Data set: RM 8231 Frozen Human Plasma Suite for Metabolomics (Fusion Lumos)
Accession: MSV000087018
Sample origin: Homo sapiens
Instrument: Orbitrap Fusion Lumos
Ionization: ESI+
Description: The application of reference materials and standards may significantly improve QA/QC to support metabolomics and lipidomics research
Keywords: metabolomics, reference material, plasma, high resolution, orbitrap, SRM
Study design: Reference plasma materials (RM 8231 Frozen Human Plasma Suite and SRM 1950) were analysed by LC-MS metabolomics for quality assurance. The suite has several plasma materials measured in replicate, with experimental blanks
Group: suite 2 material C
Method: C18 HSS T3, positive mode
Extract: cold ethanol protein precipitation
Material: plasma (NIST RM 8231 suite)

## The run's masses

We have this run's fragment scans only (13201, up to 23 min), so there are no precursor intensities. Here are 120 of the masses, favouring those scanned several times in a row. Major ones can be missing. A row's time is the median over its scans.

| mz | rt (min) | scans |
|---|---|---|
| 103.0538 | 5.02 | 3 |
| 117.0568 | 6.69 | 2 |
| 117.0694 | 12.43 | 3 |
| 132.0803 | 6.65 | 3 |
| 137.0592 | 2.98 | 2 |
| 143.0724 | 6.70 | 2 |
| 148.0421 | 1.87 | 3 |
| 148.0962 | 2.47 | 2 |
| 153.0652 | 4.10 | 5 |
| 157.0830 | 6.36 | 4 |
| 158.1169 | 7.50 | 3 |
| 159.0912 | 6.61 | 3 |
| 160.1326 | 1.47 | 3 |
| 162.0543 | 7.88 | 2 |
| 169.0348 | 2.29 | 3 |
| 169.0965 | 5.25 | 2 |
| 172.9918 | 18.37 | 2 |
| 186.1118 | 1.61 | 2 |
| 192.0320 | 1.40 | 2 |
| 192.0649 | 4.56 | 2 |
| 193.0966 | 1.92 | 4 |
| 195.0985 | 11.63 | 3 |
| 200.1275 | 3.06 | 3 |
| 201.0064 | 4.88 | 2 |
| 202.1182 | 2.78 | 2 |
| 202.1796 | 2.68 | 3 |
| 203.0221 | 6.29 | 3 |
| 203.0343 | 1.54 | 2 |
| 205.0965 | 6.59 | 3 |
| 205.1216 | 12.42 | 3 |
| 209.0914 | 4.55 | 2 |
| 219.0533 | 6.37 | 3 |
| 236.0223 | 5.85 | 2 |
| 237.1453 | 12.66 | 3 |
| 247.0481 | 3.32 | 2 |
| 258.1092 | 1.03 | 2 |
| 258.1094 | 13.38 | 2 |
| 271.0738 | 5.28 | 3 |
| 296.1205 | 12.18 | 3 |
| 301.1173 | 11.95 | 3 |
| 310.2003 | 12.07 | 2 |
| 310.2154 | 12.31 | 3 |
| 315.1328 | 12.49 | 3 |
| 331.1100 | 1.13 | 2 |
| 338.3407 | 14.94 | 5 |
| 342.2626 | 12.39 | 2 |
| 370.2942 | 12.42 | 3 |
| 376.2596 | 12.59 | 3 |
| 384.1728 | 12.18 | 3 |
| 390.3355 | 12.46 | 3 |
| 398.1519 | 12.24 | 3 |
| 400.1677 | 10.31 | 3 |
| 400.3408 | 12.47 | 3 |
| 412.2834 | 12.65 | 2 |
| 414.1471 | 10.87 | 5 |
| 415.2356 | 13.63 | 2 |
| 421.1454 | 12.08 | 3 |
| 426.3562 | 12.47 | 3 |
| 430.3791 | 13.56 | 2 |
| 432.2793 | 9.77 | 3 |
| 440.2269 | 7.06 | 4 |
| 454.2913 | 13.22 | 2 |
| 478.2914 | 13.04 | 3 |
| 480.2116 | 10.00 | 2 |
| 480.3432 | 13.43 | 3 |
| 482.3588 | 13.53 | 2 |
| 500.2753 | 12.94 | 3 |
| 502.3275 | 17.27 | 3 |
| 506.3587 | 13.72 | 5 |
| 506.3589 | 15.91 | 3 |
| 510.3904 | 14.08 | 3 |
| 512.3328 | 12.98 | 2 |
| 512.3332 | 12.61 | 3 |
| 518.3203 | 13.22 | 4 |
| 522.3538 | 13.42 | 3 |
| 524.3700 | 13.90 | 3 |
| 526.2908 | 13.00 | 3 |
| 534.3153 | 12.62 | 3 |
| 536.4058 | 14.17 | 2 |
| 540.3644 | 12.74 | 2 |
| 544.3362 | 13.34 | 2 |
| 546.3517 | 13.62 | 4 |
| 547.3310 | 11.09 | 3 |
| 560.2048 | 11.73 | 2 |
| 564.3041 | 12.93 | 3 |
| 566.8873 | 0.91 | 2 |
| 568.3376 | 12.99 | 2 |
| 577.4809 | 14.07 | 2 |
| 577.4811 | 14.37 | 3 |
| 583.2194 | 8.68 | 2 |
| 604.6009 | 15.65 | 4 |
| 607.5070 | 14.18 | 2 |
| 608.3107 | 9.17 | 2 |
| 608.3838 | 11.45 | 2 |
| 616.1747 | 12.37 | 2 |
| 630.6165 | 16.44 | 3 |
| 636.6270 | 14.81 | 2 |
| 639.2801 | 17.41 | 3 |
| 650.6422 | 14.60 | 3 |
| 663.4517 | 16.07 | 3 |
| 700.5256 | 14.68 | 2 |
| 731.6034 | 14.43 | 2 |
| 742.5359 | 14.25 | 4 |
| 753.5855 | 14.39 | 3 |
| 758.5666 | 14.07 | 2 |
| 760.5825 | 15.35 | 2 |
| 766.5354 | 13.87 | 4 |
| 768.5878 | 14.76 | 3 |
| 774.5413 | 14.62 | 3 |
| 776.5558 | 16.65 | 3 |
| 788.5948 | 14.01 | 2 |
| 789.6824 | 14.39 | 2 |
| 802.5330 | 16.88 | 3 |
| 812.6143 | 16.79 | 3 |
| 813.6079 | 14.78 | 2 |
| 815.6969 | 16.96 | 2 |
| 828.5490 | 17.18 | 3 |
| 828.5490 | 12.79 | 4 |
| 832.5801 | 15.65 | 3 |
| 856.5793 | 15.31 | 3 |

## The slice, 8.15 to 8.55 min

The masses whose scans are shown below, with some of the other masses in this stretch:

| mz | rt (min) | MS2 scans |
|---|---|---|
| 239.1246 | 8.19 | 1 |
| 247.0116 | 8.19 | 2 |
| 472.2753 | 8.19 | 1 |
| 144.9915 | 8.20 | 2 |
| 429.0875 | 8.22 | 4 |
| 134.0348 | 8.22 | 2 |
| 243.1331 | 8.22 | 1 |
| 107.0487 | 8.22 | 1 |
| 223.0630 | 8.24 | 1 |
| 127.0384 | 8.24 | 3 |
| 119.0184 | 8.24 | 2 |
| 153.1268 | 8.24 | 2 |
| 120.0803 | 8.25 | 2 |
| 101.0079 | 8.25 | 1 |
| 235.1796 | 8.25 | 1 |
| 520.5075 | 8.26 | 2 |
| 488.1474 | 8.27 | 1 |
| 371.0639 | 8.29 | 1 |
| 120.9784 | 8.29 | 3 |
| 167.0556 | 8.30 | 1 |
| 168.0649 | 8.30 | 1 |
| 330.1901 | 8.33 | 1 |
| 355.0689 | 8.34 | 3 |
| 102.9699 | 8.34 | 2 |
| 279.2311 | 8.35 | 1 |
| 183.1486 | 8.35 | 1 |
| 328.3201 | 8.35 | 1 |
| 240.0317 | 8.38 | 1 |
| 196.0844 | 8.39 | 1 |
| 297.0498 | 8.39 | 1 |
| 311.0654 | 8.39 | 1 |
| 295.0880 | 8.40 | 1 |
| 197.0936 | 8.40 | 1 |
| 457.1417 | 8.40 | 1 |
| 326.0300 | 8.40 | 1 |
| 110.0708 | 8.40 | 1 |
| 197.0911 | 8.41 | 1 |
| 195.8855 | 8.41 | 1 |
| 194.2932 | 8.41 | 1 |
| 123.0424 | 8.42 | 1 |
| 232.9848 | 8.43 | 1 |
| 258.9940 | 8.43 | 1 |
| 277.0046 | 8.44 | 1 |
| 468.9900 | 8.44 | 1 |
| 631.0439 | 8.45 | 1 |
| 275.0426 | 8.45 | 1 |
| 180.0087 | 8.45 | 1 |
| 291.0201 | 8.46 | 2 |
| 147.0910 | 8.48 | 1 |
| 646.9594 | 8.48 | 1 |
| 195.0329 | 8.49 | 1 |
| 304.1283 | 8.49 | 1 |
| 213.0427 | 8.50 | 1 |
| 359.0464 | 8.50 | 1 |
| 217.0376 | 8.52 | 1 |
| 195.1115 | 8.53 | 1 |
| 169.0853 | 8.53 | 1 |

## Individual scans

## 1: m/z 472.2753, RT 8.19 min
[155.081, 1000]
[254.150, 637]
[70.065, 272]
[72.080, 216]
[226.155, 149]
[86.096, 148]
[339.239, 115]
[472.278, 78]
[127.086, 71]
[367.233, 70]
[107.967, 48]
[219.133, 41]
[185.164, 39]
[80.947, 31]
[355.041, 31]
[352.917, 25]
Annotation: Likely formula C21H37N5O7 ([M+H]+, ion C21H38N5O7+). (p = 0.99). Likely class: Polypeptides.
Ranked candidates for C21H37N5O7 [M+H]+:
10% CCC(C)C(NC(=O)C(NC(=O)CNC(=O)C1CCCN1)C(C)C)C(=O)NC(CO)C(=O)O (in silico)
4% CC(C)CC(NC(=O)C(NC(=O)CNC(=O)C1CCCN1)C(C)C)C(=O)NC(CO)C(=O)O (in silico)
86% none of these
Peak assignments:
472.278: precursor
254.150: C14H22O4+•
219.133: C9H19N2O4+
155.081: C7H11N2O2+
127.086: C6H11N2O+
86.096: C5H12N+
72.080: C4H10N+
70.065: C4H8N+

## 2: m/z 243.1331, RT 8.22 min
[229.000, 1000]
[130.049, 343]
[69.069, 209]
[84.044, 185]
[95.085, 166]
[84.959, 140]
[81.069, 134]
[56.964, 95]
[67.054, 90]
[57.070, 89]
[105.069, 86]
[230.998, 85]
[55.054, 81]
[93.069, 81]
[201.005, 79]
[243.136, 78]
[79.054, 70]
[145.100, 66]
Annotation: Likely formula C11H18N2O4 ([M+H]+, ion C11H19N2O4+).

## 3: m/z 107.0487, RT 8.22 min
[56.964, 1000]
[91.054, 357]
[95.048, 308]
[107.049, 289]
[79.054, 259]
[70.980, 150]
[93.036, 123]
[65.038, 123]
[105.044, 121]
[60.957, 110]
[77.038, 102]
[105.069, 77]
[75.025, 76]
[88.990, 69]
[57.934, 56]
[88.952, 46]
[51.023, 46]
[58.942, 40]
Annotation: Ion formula C7H7O+; adduct and structure open. Much of the strong signal is not assigned to this ion.

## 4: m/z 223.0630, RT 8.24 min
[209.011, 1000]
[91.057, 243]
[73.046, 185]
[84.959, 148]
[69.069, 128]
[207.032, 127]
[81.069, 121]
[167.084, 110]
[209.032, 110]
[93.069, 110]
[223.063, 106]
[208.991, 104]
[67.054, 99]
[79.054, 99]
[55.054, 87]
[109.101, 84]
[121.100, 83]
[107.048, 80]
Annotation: Small ions: 107.048 C7H7O+, 93.069 C7H9+, 81.069 C6H9+, 79.054 C6H7+, 69.069 C5H9+, 67.054 C5H7+, 55.054 C4H7+.

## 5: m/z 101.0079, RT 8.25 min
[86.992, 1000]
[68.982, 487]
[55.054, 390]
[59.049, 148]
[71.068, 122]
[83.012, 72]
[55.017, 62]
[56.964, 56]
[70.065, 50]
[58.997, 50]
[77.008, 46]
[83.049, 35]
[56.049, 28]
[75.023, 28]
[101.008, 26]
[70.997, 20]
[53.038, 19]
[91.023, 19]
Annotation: Probably not a sample metabolite as such: magnesium adduct ion, MgC2H5O3+. (p = 0.97)

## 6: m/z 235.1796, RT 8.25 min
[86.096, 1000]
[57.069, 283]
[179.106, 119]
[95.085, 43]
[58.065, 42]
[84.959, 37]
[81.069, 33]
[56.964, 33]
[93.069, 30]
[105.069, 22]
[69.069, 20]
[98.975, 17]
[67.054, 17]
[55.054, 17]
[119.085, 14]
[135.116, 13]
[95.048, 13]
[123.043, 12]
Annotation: Likely formula C14H22N2O ([M+H]+, ion C14H23N2O+). (p = 0.95).
Peak assignments:
95.085: C7H11+
86.096: C5H12N+
58.065: C3H8N+
57.069: C4H9+

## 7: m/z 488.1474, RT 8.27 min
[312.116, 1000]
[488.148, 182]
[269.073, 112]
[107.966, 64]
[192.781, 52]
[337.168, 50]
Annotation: Likely formula C23H25N3O7S ([M+H]+, ion C23H26N3O7S+). A better scan would help confirm this. (p = 0.91).
Ranked candidates for C23H25N3O7S [M+H]+:
20% O=C(O)C1OC(Oc2ccc3c(c2)Sc2ccccc2C(N2CCNCC2)=N3)C(O)C(O)C1O (in silico)
80% none of these
Peak assignments:
488.148: precursor
312.116: C19H20O2S+•
269.073: C15H13N2OS+

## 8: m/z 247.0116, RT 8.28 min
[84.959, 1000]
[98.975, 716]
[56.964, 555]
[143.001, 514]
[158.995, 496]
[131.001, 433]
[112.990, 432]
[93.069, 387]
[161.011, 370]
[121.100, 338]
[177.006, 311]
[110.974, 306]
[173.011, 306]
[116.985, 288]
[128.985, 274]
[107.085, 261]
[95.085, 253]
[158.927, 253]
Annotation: Probably not a sample metabolite as such: calcium adduct ion, CaC7H11O7+. (p = 0.58)

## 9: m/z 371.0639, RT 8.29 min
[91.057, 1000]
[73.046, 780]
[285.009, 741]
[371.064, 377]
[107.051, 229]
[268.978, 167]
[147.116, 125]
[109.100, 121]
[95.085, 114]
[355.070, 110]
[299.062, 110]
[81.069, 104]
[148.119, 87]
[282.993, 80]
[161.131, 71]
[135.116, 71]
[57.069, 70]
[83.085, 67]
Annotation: Reads as siloxane background ion. (p = 0.95)

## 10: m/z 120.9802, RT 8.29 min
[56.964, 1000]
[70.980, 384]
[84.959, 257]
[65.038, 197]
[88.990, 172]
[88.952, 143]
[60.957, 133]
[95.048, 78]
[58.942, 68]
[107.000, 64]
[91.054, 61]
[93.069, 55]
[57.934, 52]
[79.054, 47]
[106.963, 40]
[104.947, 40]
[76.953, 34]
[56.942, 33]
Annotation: Reads as inorganic or metal-containing ion. (p = 0.80)

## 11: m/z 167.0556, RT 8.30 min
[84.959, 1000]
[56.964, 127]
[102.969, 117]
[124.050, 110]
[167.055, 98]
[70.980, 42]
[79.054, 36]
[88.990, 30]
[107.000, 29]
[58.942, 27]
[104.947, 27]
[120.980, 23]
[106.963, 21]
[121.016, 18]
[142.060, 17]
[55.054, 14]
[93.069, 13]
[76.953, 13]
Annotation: Best ion formula, uncertain: C6H7N4O2+. This spectrum alone may not be enough to confirm it. Much of the strong signal is not assigned to this ion.

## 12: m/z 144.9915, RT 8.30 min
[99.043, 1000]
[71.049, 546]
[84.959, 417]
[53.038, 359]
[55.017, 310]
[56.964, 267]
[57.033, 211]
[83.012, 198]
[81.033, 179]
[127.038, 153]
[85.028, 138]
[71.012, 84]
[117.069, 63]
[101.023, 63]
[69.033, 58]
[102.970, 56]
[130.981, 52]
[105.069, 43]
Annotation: Small ions: 83.012 C4H3O2+, 71.012 C3H3O2+.

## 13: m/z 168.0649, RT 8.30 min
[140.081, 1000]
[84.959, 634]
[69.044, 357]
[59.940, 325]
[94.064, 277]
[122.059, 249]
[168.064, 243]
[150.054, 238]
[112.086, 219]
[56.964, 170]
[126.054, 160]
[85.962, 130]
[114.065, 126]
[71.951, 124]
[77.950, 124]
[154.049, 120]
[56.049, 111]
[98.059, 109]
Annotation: Best ion formula, uncertain: C8H10NO3+. Much of the strong signal is not assigned to this ion.

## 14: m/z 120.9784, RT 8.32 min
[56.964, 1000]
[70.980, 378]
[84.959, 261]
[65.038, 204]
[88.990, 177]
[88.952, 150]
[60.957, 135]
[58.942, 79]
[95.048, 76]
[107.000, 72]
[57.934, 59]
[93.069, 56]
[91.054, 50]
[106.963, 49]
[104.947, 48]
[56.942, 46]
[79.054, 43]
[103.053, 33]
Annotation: Losses from the precursor: CH4O to 88.952, C2H4O2 to 60.957.

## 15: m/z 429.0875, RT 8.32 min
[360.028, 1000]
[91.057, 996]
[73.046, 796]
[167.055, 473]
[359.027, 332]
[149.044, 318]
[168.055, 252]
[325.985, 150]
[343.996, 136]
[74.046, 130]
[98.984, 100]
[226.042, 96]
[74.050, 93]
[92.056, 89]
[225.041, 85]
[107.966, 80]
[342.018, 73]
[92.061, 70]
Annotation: Reads as siloxane background ion. A better scan would help confirm this. (p = 0.93)

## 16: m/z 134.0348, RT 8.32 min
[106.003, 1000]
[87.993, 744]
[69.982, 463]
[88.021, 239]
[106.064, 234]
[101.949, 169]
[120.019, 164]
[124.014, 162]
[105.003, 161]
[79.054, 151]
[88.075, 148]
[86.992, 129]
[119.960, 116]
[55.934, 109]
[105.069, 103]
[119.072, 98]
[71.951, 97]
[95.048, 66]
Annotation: Losses from the precursor: C2H4 to 106.003, C2H6O to 87.993. Small ions: 95.048 C6H7O+, 79.054 C6H7+.

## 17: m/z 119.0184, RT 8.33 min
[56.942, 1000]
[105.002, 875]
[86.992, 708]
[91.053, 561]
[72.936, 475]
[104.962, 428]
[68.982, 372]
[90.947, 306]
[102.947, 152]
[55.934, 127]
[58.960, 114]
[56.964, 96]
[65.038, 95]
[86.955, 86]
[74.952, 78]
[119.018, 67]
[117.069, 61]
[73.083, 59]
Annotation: Reads as inorganic or metal-containing ion. (p = 0.80)

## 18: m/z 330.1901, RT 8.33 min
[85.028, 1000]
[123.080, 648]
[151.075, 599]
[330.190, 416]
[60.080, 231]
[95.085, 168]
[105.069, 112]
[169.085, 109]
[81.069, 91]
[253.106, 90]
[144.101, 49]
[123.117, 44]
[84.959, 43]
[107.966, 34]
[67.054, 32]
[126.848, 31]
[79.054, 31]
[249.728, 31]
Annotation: Lipid: CAR 9:2;O2 (C16H27NO6, [M+H]+). Only the carbons, unsaturation and extra oxygens of the chain are known.
Peak assignments:
330.190: precursor
253.106: C13H17O5+
169.085: C9H13O3+
151.075: C9H11O2+
144.101: C7H14NO2+
123.117: C9H15+
123.080: C8H11O+
105.069: C8H9+
95.085: C7H11+
85.028: C4H5O2+
81.069: C6H9+
60.080: C3H10N+

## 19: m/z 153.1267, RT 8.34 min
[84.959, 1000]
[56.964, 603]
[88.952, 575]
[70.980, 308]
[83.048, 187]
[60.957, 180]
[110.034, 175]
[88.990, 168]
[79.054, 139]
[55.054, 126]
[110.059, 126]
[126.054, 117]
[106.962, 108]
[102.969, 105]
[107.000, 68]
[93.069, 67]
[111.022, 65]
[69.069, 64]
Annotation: Likely formula C10H16O ([M+H]+, ion C10H17O+). Much of the strong signal is not assigned to this ion.

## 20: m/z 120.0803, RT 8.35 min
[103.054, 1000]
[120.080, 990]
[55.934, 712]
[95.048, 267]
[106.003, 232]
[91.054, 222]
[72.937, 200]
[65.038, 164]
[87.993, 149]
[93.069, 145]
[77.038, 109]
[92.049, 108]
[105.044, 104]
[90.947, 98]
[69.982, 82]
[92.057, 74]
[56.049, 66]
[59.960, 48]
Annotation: Ion formula C8H10N+; adduct and structure open. (p = 0.99).
Peak assignments:
120.080: precursor
103.054: C8H7+
93.069: C7H9+
92.049: C6H6N+
91.054: C7H7+
77.038: C6H5+
65.038: C5H5+
56.049: C3H6N+

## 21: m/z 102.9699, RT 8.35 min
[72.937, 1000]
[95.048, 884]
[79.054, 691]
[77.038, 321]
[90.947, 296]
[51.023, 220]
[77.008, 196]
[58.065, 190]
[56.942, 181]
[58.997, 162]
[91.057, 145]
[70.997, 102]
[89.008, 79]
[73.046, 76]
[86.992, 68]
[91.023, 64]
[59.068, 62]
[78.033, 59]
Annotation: Unassigned.

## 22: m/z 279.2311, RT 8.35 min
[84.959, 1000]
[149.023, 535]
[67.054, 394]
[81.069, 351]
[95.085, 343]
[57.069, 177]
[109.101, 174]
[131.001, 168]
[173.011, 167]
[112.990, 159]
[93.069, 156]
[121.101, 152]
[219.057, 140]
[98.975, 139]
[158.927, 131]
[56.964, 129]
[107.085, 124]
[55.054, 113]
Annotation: Best ion formula, uncertain: C18H31O2+. Much of the strong signal is not assigned to this ion.

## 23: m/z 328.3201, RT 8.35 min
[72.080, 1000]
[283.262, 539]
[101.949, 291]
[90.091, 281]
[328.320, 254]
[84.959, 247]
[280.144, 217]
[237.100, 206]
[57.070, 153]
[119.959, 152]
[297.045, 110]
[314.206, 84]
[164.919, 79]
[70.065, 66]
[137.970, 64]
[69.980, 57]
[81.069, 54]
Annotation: Likely formula C20H41NO2 ([M+H]+, ion C20H42NO2+). (p = 0.98).
Ranked candidates for C20H41NO2 [M+H]+:
9% 1-(dimethylamino)ethyl hexadecanoate, CCCCCCCCCCCCCCCC(=O)OC(C)N(C)C
4% 2-(dimethylamino)ethyl hexadecanoate, CCCCCCCCCCCCCCCC(=O)OCCN(C)C
87% none of these
Peak assignments:
328.320: precursor
283.262: C18H35O2+
90.091: C4H12NO+
81.069: C6H9+
72.080: C4H10N+
70.065: C4H8N+
57.070: C4H9+

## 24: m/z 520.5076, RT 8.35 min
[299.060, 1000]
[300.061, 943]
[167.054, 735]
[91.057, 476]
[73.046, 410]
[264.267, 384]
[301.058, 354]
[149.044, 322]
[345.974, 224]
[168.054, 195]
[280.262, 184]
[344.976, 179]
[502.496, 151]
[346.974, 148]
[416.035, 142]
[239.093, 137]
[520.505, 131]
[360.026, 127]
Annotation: [M+H-H2O]+ of Cer 18:1;O2/16:0, C34H67NO3 (rule-based lipid annotation).
Peak assignments:
520.505: precursor
502.496: C34H64NO+
280.262: C18H34NO+
264.267: C18H34N+

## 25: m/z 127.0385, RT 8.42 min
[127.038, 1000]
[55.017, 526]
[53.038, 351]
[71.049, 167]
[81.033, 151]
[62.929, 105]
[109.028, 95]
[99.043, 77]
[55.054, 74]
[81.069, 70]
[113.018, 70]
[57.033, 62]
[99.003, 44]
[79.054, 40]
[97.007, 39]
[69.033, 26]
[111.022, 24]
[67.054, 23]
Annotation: Ion formula C6H7O3+; adduct and structure open. (p = 0.99).
Peak assignments:
127.038: precursor
109.028: C6H5O2+
99.043: C5H7O2+
81.033: C5H5O+
71.049: C4H7O+
69.033: C4H5O+
57.033: C3H5O+
55.054: C4H7+
55.017: C3H3O+
53.038: C4H5+

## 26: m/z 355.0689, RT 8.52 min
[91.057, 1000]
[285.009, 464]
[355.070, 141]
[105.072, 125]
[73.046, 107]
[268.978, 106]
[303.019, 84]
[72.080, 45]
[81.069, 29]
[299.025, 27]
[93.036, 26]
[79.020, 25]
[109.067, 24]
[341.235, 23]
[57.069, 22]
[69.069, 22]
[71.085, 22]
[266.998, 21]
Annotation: Reads as siloxane background ion. (p = 0.95)

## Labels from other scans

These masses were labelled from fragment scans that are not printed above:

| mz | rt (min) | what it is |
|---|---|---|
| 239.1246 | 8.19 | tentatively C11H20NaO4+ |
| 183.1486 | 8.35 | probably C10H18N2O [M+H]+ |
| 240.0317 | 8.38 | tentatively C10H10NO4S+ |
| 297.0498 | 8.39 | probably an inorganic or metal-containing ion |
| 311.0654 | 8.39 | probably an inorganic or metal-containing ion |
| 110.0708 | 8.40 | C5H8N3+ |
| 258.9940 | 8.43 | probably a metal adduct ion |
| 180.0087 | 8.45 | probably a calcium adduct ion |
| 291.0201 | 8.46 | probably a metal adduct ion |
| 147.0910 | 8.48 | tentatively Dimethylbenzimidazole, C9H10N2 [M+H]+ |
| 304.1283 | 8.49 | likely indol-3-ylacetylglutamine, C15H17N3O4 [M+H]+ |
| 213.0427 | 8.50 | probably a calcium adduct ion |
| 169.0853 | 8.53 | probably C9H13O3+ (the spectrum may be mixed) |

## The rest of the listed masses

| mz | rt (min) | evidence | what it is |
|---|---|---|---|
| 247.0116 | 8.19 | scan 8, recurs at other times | probably a calcium adduct ion (perhaps background, or a peak's tail) |
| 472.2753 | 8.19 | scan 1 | probably C21H37N5O7 [M+H]+ |
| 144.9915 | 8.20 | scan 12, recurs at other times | unknown (perhaps background, or a peak's tail) |
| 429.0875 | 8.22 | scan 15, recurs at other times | probably a siloxane background ion (perhaps background, or a peak's tail) |
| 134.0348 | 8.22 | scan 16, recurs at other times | unknown (perhaps background, or a peak's tail) |
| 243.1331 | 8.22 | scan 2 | probably C11H18N2O4 [M+H]+ |
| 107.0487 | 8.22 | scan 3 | probably C7H7O+ (the spectrum may be mixed) |
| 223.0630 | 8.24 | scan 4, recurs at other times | unknown (perhaps background, or a peak's tail) |
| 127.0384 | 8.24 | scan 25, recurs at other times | C6H7O3+ (perhaps background, or a peak's tail) |
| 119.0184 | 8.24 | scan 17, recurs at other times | probably an inorganic or metal-containing ion (perhaps background, or a peak's tail) |
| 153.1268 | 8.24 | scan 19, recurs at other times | probably C10H16O [M+H]+ (the spectrum may be mixed) (perhaps background, or a peak's tail) |
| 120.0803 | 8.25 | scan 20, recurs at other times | C8H10N+ (perhaps background, or a peak's tail) |
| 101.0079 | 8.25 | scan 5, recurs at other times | probably a magnesium adduct ion (perhaps background, or a peak's tail) |
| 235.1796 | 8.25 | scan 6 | probably C14H22N2O [M+H]+ |
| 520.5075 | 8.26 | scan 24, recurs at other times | Cer 18:1;O2/16:0, C34H67NO3 [M+H-H2O]+ (perhaps background, or a peak's tail) |
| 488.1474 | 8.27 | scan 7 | probably C23H25N3O7S [M+H]+ |
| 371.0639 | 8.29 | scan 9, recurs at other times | probably a siloxane background ion (perhaps background, or a peak's tail) |
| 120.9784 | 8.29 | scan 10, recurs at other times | probably an inorganic or metal-containing ion (perhaps background, or a peak's tail) |
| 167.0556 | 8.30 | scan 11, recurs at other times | tentatively C6H7N4O2+ (the spectrum may be mixed) (perhaps background, or a peak's tail) |
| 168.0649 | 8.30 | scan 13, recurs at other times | tentatively C8H10NO3+ (the spectrum may be mixed) (perhaps background, or a peak's tail) |
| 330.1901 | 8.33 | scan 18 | CAR 9:2;O2, C16H27NO6 [M+H]+ |
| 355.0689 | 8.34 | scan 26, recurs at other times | probably a siloxane background ion (perhaps background, or a peak's tail) |
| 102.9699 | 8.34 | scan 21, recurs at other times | unknown (perhaps background, or a peak's tail) |
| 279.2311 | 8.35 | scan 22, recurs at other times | tentatively C18H31O2+ (the spectrum may be mixed) (perhaps background, or a peak's tail) |
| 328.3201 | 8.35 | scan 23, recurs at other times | probably C20H41NO2 [M+H]+ (perhaps background, or a peak's tail) |
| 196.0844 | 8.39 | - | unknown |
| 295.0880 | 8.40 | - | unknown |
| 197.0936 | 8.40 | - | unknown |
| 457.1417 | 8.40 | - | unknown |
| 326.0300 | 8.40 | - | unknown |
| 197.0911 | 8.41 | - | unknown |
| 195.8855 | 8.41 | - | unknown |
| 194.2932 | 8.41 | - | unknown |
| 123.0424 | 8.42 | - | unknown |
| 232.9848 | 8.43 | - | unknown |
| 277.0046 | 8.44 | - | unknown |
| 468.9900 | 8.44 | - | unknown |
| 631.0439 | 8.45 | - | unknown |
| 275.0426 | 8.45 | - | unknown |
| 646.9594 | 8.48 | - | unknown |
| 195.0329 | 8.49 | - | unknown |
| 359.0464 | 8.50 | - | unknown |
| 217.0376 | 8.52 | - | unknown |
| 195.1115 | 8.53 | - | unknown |